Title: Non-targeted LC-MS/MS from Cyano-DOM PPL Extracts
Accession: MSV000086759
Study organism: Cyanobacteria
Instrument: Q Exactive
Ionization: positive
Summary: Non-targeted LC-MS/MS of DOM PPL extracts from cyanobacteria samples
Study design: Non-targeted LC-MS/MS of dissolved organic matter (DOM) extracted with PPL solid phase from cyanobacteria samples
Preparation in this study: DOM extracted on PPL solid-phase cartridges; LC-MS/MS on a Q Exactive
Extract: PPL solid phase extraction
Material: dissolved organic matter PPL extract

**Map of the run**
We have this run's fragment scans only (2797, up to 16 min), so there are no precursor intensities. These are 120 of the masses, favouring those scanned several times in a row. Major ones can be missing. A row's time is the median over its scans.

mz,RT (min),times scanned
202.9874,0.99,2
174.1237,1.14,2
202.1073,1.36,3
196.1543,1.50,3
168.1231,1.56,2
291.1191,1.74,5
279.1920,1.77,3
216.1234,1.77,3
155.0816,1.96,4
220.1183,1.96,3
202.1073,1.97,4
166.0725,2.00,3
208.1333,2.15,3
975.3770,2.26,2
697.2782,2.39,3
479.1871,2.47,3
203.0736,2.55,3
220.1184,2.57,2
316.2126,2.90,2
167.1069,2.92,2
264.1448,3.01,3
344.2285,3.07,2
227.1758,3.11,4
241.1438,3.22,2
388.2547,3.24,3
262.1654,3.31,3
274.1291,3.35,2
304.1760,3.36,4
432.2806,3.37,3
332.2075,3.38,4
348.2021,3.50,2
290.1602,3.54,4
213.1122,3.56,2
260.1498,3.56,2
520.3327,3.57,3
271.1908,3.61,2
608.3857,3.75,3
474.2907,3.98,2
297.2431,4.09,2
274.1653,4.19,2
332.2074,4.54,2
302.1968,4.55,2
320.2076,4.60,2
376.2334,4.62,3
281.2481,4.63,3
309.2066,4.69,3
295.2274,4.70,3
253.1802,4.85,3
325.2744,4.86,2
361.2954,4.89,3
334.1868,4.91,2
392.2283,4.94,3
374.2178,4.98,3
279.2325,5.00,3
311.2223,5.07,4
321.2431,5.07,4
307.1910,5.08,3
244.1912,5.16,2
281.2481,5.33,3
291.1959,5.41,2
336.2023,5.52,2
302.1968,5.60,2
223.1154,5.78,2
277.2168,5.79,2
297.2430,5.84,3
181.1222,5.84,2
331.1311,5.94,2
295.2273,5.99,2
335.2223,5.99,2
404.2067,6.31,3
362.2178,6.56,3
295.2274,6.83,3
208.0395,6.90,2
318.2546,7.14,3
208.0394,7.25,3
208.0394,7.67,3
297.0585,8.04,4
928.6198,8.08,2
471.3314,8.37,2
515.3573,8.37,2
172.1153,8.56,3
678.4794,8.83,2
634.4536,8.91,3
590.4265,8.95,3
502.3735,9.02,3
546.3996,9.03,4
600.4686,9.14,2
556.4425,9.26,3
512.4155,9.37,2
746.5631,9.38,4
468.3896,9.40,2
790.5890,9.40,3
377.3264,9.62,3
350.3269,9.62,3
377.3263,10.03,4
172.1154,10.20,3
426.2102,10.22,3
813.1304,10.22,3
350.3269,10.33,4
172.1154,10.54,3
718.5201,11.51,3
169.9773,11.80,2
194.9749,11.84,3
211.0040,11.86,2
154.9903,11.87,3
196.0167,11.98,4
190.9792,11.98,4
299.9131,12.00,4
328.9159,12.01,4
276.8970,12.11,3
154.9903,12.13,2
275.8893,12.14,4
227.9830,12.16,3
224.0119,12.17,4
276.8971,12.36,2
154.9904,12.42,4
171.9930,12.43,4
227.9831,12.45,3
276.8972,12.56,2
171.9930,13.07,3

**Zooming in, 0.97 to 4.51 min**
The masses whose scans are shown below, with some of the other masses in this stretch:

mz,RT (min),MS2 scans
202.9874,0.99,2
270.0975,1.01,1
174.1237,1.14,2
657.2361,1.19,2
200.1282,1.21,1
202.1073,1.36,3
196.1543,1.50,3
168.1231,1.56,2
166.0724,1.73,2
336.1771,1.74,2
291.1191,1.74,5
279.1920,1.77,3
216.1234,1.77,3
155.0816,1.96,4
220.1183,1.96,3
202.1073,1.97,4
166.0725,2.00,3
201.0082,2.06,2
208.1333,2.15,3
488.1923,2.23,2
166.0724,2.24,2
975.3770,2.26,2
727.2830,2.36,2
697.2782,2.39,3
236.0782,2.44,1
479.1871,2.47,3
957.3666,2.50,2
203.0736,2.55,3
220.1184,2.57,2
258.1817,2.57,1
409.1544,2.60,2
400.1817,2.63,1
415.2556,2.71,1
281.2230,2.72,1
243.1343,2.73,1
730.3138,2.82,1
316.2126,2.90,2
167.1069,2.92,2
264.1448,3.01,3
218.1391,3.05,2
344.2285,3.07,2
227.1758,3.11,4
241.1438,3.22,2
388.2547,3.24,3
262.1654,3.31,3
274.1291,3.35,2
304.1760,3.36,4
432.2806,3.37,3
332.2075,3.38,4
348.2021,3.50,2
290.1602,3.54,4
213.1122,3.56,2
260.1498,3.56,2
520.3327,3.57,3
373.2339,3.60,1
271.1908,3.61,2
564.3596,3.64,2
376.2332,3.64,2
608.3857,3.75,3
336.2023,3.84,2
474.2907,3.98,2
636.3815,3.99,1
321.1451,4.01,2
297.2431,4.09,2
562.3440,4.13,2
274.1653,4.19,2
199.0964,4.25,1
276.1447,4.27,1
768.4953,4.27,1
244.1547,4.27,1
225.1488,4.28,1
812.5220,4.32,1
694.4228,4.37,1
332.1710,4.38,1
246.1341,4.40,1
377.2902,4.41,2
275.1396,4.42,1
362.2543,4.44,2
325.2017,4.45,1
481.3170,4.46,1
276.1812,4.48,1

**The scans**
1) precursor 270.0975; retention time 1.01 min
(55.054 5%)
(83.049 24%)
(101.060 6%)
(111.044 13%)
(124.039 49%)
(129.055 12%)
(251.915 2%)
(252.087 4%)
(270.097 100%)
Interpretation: Composition C12H16NO6+; not identified further. Estimated probability 1.00.
Peak formulas, by exact mass: 55.054 = C4H7+; 83.049 = C5H7O+; 101.060 = C5H9O2+; 111.044 = C6H7O2+; 124.039 = C6H6NO2+; 129.055 = C6H9O3+; 252.087 = C12H14NO5+; 270.097 = C12H16NO6+ (precursor)

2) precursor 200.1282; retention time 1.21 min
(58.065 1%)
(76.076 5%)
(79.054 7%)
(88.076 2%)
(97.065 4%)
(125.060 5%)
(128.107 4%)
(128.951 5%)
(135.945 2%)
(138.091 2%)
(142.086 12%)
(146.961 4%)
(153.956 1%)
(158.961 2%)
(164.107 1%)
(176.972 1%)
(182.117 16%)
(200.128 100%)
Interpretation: Ion C10H18NO3+, likely [M+H]+ of C10H17NO3; structure open. Estimated probability 0.72.
Peak formulas, by exact mass: 58.065 = C3H8N+; 76.076 = C3H10NO+; 79.054 = C6H7+; 88.076 = C4H10NO+; 97.065 = C6H9O+; 125.060 = C7H9O2+; 128.107 = C7H14NO+; 138.091 = C8H12NO+; 142.086 = C7H12NO2+; 164.107 = C10H14NO+; 182.117 = C10H16NO2+; 200.128 = C10H18NO3+ (precursor)

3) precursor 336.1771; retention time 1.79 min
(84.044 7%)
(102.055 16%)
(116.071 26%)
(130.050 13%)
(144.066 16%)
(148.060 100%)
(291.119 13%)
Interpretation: Ion C13H26N3O7+, likely [M+NH4]+ of C13H22N2O7; structure open. Estimated probability 0.96. Class: Carboxylic acids and derivatives.
Peak formulas, by exact mass: 84.044 = C4H6NO+; 102.055 = C4H8NO2+; 116.071 = C5H10NO2+; 130.050 = C5H8NO3+; 144.066 = C6H10NO3+; 148.060 = C5H10NO4+; 291.119 = C11H19N2O7+

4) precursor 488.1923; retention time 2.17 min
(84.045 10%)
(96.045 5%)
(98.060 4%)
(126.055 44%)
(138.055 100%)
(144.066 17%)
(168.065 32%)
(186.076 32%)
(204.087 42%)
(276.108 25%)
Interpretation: Level 4: C25H30NO9+.
Peak formulas, by exact mass: 168.065 = C8H10NO3+; 186.076 = C8H12NO4+; 204.087 = C8H14NO5+; 276.108 = C11H18NO7+

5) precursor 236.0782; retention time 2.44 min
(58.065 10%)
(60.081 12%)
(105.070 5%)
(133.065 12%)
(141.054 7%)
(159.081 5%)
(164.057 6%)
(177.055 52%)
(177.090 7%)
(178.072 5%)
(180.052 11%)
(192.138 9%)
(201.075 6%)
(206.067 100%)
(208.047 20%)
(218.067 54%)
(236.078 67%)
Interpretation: Ion C9H10N5O3+, likely [M+H]+ of C9H9N5O3; structure open. Estimated probability 0.98.
Peak formulas, by exact mass: 164.057 = C6H6N5O+; 178.072 = C7H8N5O+; 180.052 = C6H6N5O2+; 206.067 = C8H8N5O2+; 208.047 = C7H6N5O3+; 218.067 = C9H8N5O2+; 236.078 = C9H10N5O3+ (precursor)

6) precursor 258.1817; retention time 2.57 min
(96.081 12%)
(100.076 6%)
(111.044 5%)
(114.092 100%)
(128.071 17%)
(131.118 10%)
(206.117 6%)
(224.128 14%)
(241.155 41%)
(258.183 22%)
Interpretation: Ion C12H24N3O3+, likely [M+H]+ of C12H23N3O3; structure open. Estimated probability 0.97. Class: Fatty Acyls.
Chance of each structure for C12H23N3O3 [M+H]+: NC(=O)CCCCCNC(=O)CCCCC(N)=O (in silico): 0.18; not listed: 0.82
Peak formulas, by exact mass: 96.081 = C6H10N+; 100.076 = C5H10NO+; 111.044 = C6H7O2+; 114.092 = C6H12NO+; 128.071 = C6H10NO2+; 131.118 = C6H15N2O+; 241.155 = C12H21N2O3+; 258.183 = C12H24N3O3+ (precursor)

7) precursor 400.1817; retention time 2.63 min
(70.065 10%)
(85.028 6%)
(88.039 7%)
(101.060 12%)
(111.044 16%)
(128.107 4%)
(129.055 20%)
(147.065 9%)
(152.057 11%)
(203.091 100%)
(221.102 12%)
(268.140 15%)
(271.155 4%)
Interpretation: Ion C15H30NO11+, likely [M+NH4]+ of C15H26O11; structure open. Estimated probability 0.95.
Peak formulas, by exact mass: 85.028 = C4H5O2+; 101.060 = C5H9O2+; 111.044 = C6H7O2+; 129.055 = C6H9O3+; 147.065 = C6H11O4+; 203.091 = C9H15O5+; 221.102 = C9H17O6+; 268.140 = C10H22NO7+; 271.155 = C14H23O5+

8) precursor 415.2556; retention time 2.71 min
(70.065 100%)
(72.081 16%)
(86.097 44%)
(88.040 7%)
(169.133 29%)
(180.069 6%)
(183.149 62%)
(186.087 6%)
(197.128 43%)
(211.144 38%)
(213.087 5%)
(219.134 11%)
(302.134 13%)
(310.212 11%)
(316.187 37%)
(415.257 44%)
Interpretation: Ion C19H35N4O6+, likely [M+H]+ of C19H34N4O6; structure open. Estimated probability 1.00.
Peak formulas, by exact mass: 70.065 = C4H8N+; 72.081 = C4H10N+; 86.097 = C5H12N+; 88.040 = C3H6NO2+; 169.133 = C9H17N2O+; 183.149 = C10H19N2O+; 186.087 = C7H12N3O3+; 197.128 = C10H17N2O2+; 211.144 = C11H19N2O2+; 213.087 = C9H13N2O4+; 219.134 = C9H19N2O4+; 302.134 = C12H20N3O6+; 310.212 = C16H28N3O3+; 316.187 = C14H26N3O5+; 415.257 = C19H35N4O6+ (precursor)

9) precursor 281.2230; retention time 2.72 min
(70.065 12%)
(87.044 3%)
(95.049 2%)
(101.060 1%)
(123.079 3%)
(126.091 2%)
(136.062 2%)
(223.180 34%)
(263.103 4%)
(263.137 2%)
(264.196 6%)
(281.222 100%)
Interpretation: Ion C16H29N2O2+, likely [M+H]+ of C16H28N2O2; structure open. Estimated probability 0.96.
Peak formulas, by exact mass: 70.065 = C4H8N+; 87.044 = C4H7O2+; 95.049 = C6H7O+; 101.060 = C5H9O2+; 126.091 = C7H12NO+; 223.180 = C13H23N2O+; 264.196 = C16H26NO2+; 281.222 = C16H29N2O2+ (precursor)

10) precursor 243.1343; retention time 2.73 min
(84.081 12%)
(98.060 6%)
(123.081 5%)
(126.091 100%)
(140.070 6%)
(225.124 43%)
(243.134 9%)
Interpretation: Ion C11H19N2O4+, likely [M+H]+ of C11H18N2O4; structure open. Estimated probability 0.94.
Chance of each structure for C11H18N2O4 [M+H]+: 4-oxo-4-[3-(2-oxopyrrolidin-1-yl)propylamino]butanoic acid, O=C(O)CCC(=O)NCCCN1CCCC1=O (in silico): 0.21; not listed: 0.79
Peak formulas, by exact mass: 84.081 = C5H10N+; 98.060 = C5H8NO+; 123.081 = C8H11O+; 126.091 = C7H12NO+; 140.070 = C7H10NO2+; 225.124 = C11H17N2O3+; 243.134 = C11H19N2O4+ (precursor)

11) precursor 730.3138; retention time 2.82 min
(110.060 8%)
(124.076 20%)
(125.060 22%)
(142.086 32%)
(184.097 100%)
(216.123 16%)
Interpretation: Composition C30H52NO19+; not identified further. Estimated probability 0.95. Class: Organooxygen compounds.
Peak formulas, by exact mass: 110.060 = C6H8NO+; 124.076 = C7H10NO+; 125.060 = C7H9O2+; 142.086 = C7H12NO2+; 184.097 = C9H14NO3+; 216.123 = C10H18NO4+

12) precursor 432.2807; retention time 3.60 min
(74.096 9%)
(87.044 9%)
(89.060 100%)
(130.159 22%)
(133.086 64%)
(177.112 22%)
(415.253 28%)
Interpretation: Composition C18H42NO10+; not identified further. Estimated probability 1.00.
Peak formulas, by exact mass: 87.044 = C4H7O2+; 89.060 = C4H9O2+; 133.086 = C6H13O3+; 177.112 = C8H17O4+; 415.253 = C18H39O10+

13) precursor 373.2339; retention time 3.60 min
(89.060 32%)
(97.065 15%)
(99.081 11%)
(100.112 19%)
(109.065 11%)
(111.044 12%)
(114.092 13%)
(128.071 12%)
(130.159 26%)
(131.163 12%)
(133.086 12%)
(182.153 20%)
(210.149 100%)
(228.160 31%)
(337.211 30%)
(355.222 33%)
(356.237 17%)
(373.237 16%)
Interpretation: Ion formula probably C18H33N2O6+. Estimated probability 0.82.
Chance of each structure for C18H32N2O6 [M+H]+: CC1(C)OC(=O)N(CCCCCCN2C(=O)OC(C)(C)C2(C)O)C1(C)O: 0.31; CC(C)CCCCC(=O)NC(C(=O)NCC(=O)C(C)(C)C(=O)O)C(C)O: 0.06; not listed: 0.63
Peak formulas, by exact mass: 89.060 = C4H9O2+; 97.065 = C6H9O+; 99.081 = C6H11O+; 100.112 = C6H14N+; 109.065 = C7H9O+; 111.044 = C6H7O2+; 114.092 = C6H12NO+; 128.071 = C6H10NO2+; 130.159 = C8H20N+; 133.086 = C6H13O3+; 182.153 = C11H20NO+; 210.149 = C12H20NO2+; 228.160 = C12H22NO3+; 337.211 = C18H29N2O4+; 355.222 = C18H31N2O5+; 373.237 = C18H33N2O6+ (precursor)

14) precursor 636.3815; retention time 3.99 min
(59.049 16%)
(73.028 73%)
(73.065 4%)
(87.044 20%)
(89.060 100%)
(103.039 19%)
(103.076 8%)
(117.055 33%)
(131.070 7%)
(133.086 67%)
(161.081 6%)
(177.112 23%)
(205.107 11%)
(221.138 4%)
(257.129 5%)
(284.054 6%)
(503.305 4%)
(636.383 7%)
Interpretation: Ion C27H58NO15+, likely [M+NH4]+ of C27H54O15; structure open. Estimated probability 0.96. Class: Carboxylic acids and derivatives.
Chance of each structure for C27H54O15 [M+NH4]+: O=C(O)CCOCCOCCOCCOCCOCCOCCOCCOCCOCCOCCOCCOCCO: 0.16; O=COCCOCCOCCOCCOCCOCCOCCOCCOCCOCCOCCOCCOCCO (in silico): 0.11; COC(=O)COCCOCCOCCOCCOCCOCCOCCOCCOCCOCCOCCOCCO: 0.07; not listed: 0.66
Peak formulas, by exact mass: 59.049 = C3H7O+; 73.028 = C3H5O2+; 73.065 = C4H9O+; 87.044 = C4H7O2+; 89.060 = C4H9O2+; 103.039 = C4H7O3+; 103.076 = C5H11O2+; 117.055 = C5H9O3+; 131.070 = C6H11O3+; 133.086 = C6H13O3+; 161.081 = C7H13O4+; 177.112 = C8H17O4+; 205.107 = C9H17O5+; 221.138 = C10H21O5+; 503.305 = C22H47O12+; 636.383 = C27H58NO15+ (precursor)

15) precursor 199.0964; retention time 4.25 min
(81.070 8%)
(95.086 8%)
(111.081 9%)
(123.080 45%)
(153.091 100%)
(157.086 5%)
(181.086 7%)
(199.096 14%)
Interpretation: Composition C10H15O4+; not identified further. Estimated probability 0.97.
Peak formulas, by exact mass: 81.070 = C6H9+; 95.086 = C7H11+; 111.081 = C7H11O+; 123.080 = C8H11O+; 153.091 = C9H13O2+; 157.086 = C8H13O3+; 181.086 = C10H13O3+; 199.096 = C10H15O4+ (precursor)

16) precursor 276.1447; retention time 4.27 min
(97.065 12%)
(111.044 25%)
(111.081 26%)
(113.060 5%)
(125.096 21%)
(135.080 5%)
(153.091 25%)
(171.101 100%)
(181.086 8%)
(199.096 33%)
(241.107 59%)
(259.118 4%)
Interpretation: Composition C12H22NO6+; not identified further. Estimated probability 0.99.
Peak formulas, by exact mass: 97.065 = C6H9O+; 111.044 = C6H7O2+; 111.081 = C7H11O+; 113.060 = C6H9O2+; 125.096 = C8H13O+; 135.080 = C9H11O+; 153.091 = C9H13O2+; 171.101 = C9H15O3+; 181.086 = C10H13O3+; 199.096 = C10H15O4+; 241.107 = C12H17O5+; 259.118 = C12H19O6+

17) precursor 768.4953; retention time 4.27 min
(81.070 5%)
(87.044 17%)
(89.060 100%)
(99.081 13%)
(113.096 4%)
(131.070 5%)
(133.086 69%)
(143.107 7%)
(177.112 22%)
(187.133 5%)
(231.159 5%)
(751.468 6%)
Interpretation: Ion C34H74NO17+, likely [M+NH4]+ of C34H70O17; structure open. Estimated probability 0.92. Class: Organooxygen compounds.
Chance of each structure for C34H70O17 [M+NH4]+: CCC(CO)(COCCOCCOCCOCCOCCOCCOCCO)COCCOCCOCCOCCOCCOCCOCCO (in silico): 0.07; CCC(COCCOCCOCCOCCO)(COCCOCCOCCOCCOCCO)COCCOCCOCCOCCOCCO (in silico): 0.04; not listed: 0.89
Peak formulas, by exact mass: 81.070 = C6H9+; 87.044 = C4H7O2+; 89.060 = C4H9O2+; 99.081 = C6H11O+; 113.096 = C7H13O+; 131.070 = C6H11O3+; 133.086 = C6H13O3+; 143.107 = C8H15O2+; 177.112 = C8H17O4+; 187.133 = C10H19O3+; 231.159 = C12H23O4+; 751.468 = C34H71O17+

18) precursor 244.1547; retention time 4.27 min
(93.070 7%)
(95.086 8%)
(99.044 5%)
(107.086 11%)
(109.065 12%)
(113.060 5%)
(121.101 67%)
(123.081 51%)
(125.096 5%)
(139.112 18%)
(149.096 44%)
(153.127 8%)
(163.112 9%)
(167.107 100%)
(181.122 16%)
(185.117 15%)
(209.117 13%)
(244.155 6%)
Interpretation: Composition C12H22NO4+; not identified further. Estimated probability 1.00.
Peak formulas, by exact mass: 93.070 = C7H9+; 95.086 = C7H11+; 99.044 = C5H7O2+; 107.086 = C8H11+; 109.065 = C7H9O+; 113.060 = C6H9O2+; 121.101 = C9H13+; 123.081 = C8H11O+; 125.096 = C8H13O+; 139.112 = C9H15O+; 149.096 = C10H13O+; 153.127 = C10H17O+; 163.112 = C11H15O+; 167.107 = C10H15O2+; 181.122 = C11H17O2+; 185.117 = C10H17O3+; 209.117 = C12H17O3+; 244.155 = C12H22NO4+ (precursor)

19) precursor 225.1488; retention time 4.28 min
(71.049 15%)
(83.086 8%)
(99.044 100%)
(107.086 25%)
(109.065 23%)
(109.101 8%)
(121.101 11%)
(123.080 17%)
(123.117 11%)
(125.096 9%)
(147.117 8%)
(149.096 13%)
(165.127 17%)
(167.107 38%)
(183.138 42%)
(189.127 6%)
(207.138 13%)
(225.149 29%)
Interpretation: Composition C13H21O3+; not identified further. Estimated probability 1.00.
Peak formulas, by exact mass: 71.049 = C4H7O+; 83.086 = C6H11+; 99.044 = C5H7O2+; 107.086 = C8H11+; 109.065 = C7H9O+; 109.101 = C8H13+; 121.101 = C9H13+; 123.080 = C8H11O+; 123.117 = C9H15+; 125.096 = C8H13O+; 147.117 = C11H15+; 149.096 = C10H13O+; 165.127 = C11H17O+; 167.107 = C10H15O2+; 183.138 = C11H19O2+; 189.127 = C13H17O+; 207.138 = C13H19O2+; 225.149 = C13H21O3+ (precursor)

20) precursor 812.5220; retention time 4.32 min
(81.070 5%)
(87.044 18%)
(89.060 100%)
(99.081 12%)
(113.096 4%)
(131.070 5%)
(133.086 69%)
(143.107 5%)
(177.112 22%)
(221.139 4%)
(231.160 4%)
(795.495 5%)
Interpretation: Ion C36H78NO18+, likely [M+NH4]+ of C36H74O18; structure open. Estimated probability 0.91. Class: Organooxygen compounds.
Peak formulas, by exact mass: 81.070 = C6H9+; 87.044 = C4H7O2+; 89.060 = C4H9O2+; 99.081 = C6H11O+; 113.096 = C7H13O+; 131.070 = C6H11O3+; 133.086 = C6H13O3+; 143.107 = C8H15O2+; 177.112 = C8H17O4+; 221.139 = C10H21O5+; 231.160 = C12H23O4+; 795.495 = C36H75O18+

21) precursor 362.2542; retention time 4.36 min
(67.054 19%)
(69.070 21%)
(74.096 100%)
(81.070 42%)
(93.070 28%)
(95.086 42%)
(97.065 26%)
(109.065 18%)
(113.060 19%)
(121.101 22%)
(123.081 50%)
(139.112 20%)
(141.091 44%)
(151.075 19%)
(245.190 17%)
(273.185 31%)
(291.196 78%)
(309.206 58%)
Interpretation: Composition C18H36NO6+; not identified further. Estimated probability 1.00.
Peak formulas, by exact mass: 67.054 = C5H7+; 69.070 = C5H9+; 81.070 = C6H9+; 93.070 = C7H9+; 95.086 = C7H11+; 97.065 = C6H9O+; 109.065 = C7H9O+; 113.060 = C6H9O2+; 121.101 = C9H13+; 123.081 = C8H11O+; 139.112 = C9H15O+; 141.091 = C8H13O2+; 151.075 = C9H11O2+; 245.190 = C17H25O+; 273.185 = C18H25O2+; 291.196 = C18H27O3+; 309.206 = C18H29O4+

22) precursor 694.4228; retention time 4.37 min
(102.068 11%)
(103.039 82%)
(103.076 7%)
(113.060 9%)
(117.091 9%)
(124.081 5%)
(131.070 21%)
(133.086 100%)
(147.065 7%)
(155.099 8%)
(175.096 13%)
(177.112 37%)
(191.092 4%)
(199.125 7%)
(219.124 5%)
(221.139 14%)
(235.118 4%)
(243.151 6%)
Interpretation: Ion C30H64NO16+, likely [M+NH4]+ of C30H60O16; structure open. Estimated probability 0.93.
Peak formulas, by exact mass: 103.039 = C4H7O3+; 103.076 = C5H11O2+; 113.060 = C6H9O2+; 117.091 = C6H13O2+; 131.070 = C6H11O3+; 133.086 = C6H13O3+; 147.065 = C6H11O4+; 175.096 = C8H15O4+; 177.112 = C8H17O4+; 191.092 = C8H15O5+; 219.124 = C10H19O5+; 221.139 = C10H21O5+; 235.118 = C10H19O6+

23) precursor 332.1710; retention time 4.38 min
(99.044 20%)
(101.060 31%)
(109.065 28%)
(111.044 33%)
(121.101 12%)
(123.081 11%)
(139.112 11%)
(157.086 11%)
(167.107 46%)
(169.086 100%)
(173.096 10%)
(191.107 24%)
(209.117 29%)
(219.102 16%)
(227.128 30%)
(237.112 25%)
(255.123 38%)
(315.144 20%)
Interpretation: Composition C15H26NO7+; not identified further. Estimated probability 0.98.
Peak formulas, by exact mass: 99.044 = C5H7O2+; 101.060 = C5H9O2+; 109.065 = C7H9O+; 111.044 = C6H7O2+; 121.101 = C9H13+; 123.081 = C8H11O+; 139.112 = C9H15O+; 157.086 = C8H13O3+; 167.107 = C10H15O2+; 169.086 = C9H13O3+; 173.096 = C12H13O+; 191.107 = C12H15O2+; 209.117 = C12H17O3+; 219.102 = C13H15O3+; 227.128 = C12H19O4+; 237.112 = C13H17O4+; 255.123 = C13H19O5+; 315.144 = C15H23O7+

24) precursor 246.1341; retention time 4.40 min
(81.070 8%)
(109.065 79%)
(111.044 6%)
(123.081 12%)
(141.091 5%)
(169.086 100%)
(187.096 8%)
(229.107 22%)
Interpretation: Composition C11H20NO5+; not identified further. Estimated probability 1.00.
Peak formulas, by exact mass: 81.070 = C6H9+; 109.065 = C7H9O+; 111.044 = C6H7O2+; 123.081 = C8H11O+; 141.091 = C8H13O2+; 169.086 = C9H13O3+; 187.096 = C9H15O4+; 229.107 = C11H17O5+

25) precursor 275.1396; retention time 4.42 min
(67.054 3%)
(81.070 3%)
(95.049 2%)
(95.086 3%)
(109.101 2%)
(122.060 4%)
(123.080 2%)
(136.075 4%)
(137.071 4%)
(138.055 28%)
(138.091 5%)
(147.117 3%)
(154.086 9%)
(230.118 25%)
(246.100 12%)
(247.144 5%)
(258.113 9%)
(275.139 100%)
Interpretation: Ion C15H19N2O3+, likely [M+H]+ of C15H18N2O3; structure open. Estimated probability 0.81.
Peak formulas, by exact mass: 67.054 = C5H7+; 81.070 = C6H9+; 95.049 = C6H7O+; 95.086 = C7H11+; 109.101 = C8H13+; 122.060 = C7H8NO+; 123.080 = C8H11O+; 136.075 = C8H10NO+; 137.071 = C7H9N2O+; 138.055 = C7H8NO2+; 138.091 = C8H12NO+; 147.117 = C11H15+; 154.086 = C8H12NO2+; 230.118 = C14H16NO2+; 246.100 = C13H14N2O3+•; 247.144 = C14H19N2O2+; 258.113 = C15H16NO3+; 275.139 = C15H19N2O3+ (precursor)

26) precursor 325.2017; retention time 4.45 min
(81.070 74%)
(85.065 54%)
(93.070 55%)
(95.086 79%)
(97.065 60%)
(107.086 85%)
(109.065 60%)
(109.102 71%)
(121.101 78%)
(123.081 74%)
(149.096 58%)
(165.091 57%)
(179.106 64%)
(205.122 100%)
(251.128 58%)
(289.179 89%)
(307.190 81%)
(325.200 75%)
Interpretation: Composition C18H29O5+; not identified further. Estimated probability 1.00.
Peak formulas, by exact mass: 81.070 = C6H9+; 85.065 = C5H9O+; 93.070 = C7H9+; 95.086 = C7H11+; 97.065 = C6H9O+; 107.086 = C8H11+; 109.065 = C7H9O+; 109.102 = C8H13+; 121.101 = C9H13+; 123.081 = C8H11O+; 149.096 = C10H13O+; 165.091 = C10H13O2+; 179.106 = C11H15O2+; 205.122 = C13H17O2+; 251.128 = C14H19O4+; 289.179 = C18H25O3+; 307.190 = C18H27O4+; 325.200 = C18H29O5+ (precursor)

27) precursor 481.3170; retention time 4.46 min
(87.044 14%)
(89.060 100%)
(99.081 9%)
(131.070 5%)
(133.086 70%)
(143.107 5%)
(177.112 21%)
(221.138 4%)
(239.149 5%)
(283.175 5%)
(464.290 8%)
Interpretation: Level 4: C27H45O7+.
Peak formulas, by exact mass: 87.044 = C4H7O2+; 99.081 = C6H11O+; 131.070 = C6H11O3+; 143.107 = C8H15O2+; 239.149 = C10H23O6+; 283.175 = C12H27O7+

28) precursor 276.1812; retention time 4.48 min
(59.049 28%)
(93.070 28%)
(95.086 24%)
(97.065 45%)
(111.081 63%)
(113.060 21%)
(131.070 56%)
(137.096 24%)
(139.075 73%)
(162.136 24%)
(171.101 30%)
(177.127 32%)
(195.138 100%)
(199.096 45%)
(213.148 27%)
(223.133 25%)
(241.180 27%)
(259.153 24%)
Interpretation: Composition C13H26NO5+; not identified further. Estimated probability 0.97.
Peak formulas, by exact mass: 59.049 = C3H7O+; 93.070 = C7H9+; 95.086 = C7H11+; 97.065 = C6H9O+; 111.081 = C7H11O+; 113.060 = C6H9O2+; 131.070 = C6H11O3+; 137.096 = C9H13O+; 139.075 = C8H11O2+; 171.101 = C9H15O3+; 177.127 = C12H17O+; 195.138 = C12H19O2+; 199.096 = C10H15O4+; 213.148 = C12H21O3+; 223.133 = C13H19O3+; 259.153 = C13H23O5+

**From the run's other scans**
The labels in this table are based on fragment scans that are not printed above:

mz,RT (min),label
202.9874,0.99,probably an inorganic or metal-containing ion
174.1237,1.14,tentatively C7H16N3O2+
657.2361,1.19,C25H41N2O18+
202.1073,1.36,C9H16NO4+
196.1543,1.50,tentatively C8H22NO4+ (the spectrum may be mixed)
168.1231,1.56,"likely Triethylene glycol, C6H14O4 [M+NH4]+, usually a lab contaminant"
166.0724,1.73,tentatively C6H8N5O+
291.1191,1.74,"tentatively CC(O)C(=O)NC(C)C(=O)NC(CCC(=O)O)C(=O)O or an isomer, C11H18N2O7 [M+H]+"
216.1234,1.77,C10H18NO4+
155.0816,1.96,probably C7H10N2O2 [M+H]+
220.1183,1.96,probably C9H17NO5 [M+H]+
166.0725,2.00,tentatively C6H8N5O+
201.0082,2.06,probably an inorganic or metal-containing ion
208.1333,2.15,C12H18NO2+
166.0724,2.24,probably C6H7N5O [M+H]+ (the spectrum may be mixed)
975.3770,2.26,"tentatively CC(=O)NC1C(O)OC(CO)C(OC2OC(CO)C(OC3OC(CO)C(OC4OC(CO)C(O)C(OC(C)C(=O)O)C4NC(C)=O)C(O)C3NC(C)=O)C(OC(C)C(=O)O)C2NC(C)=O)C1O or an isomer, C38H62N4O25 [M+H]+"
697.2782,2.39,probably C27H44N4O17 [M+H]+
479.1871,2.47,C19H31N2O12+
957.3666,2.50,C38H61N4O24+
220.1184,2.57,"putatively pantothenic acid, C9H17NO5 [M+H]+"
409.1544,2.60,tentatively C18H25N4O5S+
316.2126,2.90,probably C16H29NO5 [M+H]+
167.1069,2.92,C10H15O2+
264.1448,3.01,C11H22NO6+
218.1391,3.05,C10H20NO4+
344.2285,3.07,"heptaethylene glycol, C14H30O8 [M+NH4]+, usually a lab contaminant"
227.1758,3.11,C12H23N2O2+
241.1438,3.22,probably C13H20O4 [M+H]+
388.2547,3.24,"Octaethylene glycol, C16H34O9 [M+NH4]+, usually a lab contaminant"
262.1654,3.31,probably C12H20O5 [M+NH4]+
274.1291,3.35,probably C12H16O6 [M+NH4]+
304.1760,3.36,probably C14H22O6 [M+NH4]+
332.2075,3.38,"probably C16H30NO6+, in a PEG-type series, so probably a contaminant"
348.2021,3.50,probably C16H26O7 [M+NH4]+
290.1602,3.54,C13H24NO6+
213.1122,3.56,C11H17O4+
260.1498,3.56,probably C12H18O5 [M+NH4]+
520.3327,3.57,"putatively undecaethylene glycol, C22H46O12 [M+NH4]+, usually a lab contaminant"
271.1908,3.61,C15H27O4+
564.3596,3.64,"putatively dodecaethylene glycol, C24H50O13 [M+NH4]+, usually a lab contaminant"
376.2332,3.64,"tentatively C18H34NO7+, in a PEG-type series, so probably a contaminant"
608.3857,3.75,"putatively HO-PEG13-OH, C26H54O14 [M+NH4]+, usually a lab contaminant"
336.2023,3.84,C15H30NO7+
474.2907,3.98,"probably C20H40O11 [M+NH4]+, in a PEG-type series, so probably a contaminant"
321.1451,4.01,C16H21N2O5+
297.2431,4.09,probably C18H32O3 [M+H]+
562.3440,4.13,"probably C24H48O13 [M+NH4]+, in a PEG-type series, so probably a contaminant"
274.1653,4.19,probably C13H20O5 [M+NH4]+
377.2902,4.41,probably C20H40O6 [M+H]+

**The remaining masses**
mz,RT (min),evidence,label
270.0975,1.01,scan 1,C12H16NO6+
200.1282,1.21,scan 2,probably C10H17NO3 [M+H]+
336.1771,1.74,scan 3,probably C13H22N2O7 [M+NH4]+
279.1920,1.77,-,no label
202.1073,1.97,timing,probably [M+H-H2O]+ of the molecule that gives 220.1183 (C9H17NO5)
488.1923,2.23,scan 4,C25H30NO9+
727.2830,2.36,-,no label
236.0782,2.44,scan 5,probably C9H9N5O3 [M+H]+
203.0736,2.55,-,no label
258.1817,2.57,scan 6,probably C12H23N3O3 [M+H]+
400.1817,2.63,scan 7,probably C15H26O11 [M+NH4]+
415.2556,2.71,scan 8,probably C19H34N4O6 [M+H]+
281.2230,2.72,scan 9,probably C16H28N2O2 [M+H]+
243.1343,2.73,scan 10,probably C11H18N2O4 [M+H]+
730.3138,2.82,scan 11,C30H52NO19+
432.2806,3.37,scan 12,"C18H42NO10+, in a PEG-type series, so probably a contaminant"
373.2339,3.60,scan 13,tentatively C18H33N2O6+
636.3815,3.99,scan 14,probably C27H54O15 [M+NH4]+
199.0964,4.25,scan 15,C10H15O4+
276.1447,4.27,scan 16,C12H22NO6+
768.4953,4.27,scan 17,"probably C34H70O17 [M+NH4]+, in a PEG-type series, so probably a contaminant"
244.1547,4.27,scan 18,"C12H22NO4+, in a PEG-type series, so probably a contaminant"
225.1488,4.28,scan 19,C13H21O3+
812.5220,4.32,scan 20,"probably C36H74O18 [M+NH4]+, in a PEG-type series, so probably a contaminant"
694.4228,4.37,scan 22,probably C30H60O16 [M+NH4]+
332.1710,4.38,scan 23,C15H26NO7+
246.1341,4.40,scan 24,C11H20NO5+
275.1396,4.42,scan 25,probably C15H18N2O3 [M+H]+
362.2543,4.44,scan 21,C18H36NO6+
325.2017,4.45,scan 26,C18H29O5+
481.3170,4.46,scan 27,"C27H45O7+, in a PEG-type series, so probably a contaminant"
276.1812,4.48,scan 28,C13H26NO5+

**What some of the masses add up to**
- At 1.96 min, 2 masses probably come from one molecule, C9H17NO5: 220.1183 [M+H]+ and 202.1073 [M+H-H2O]+.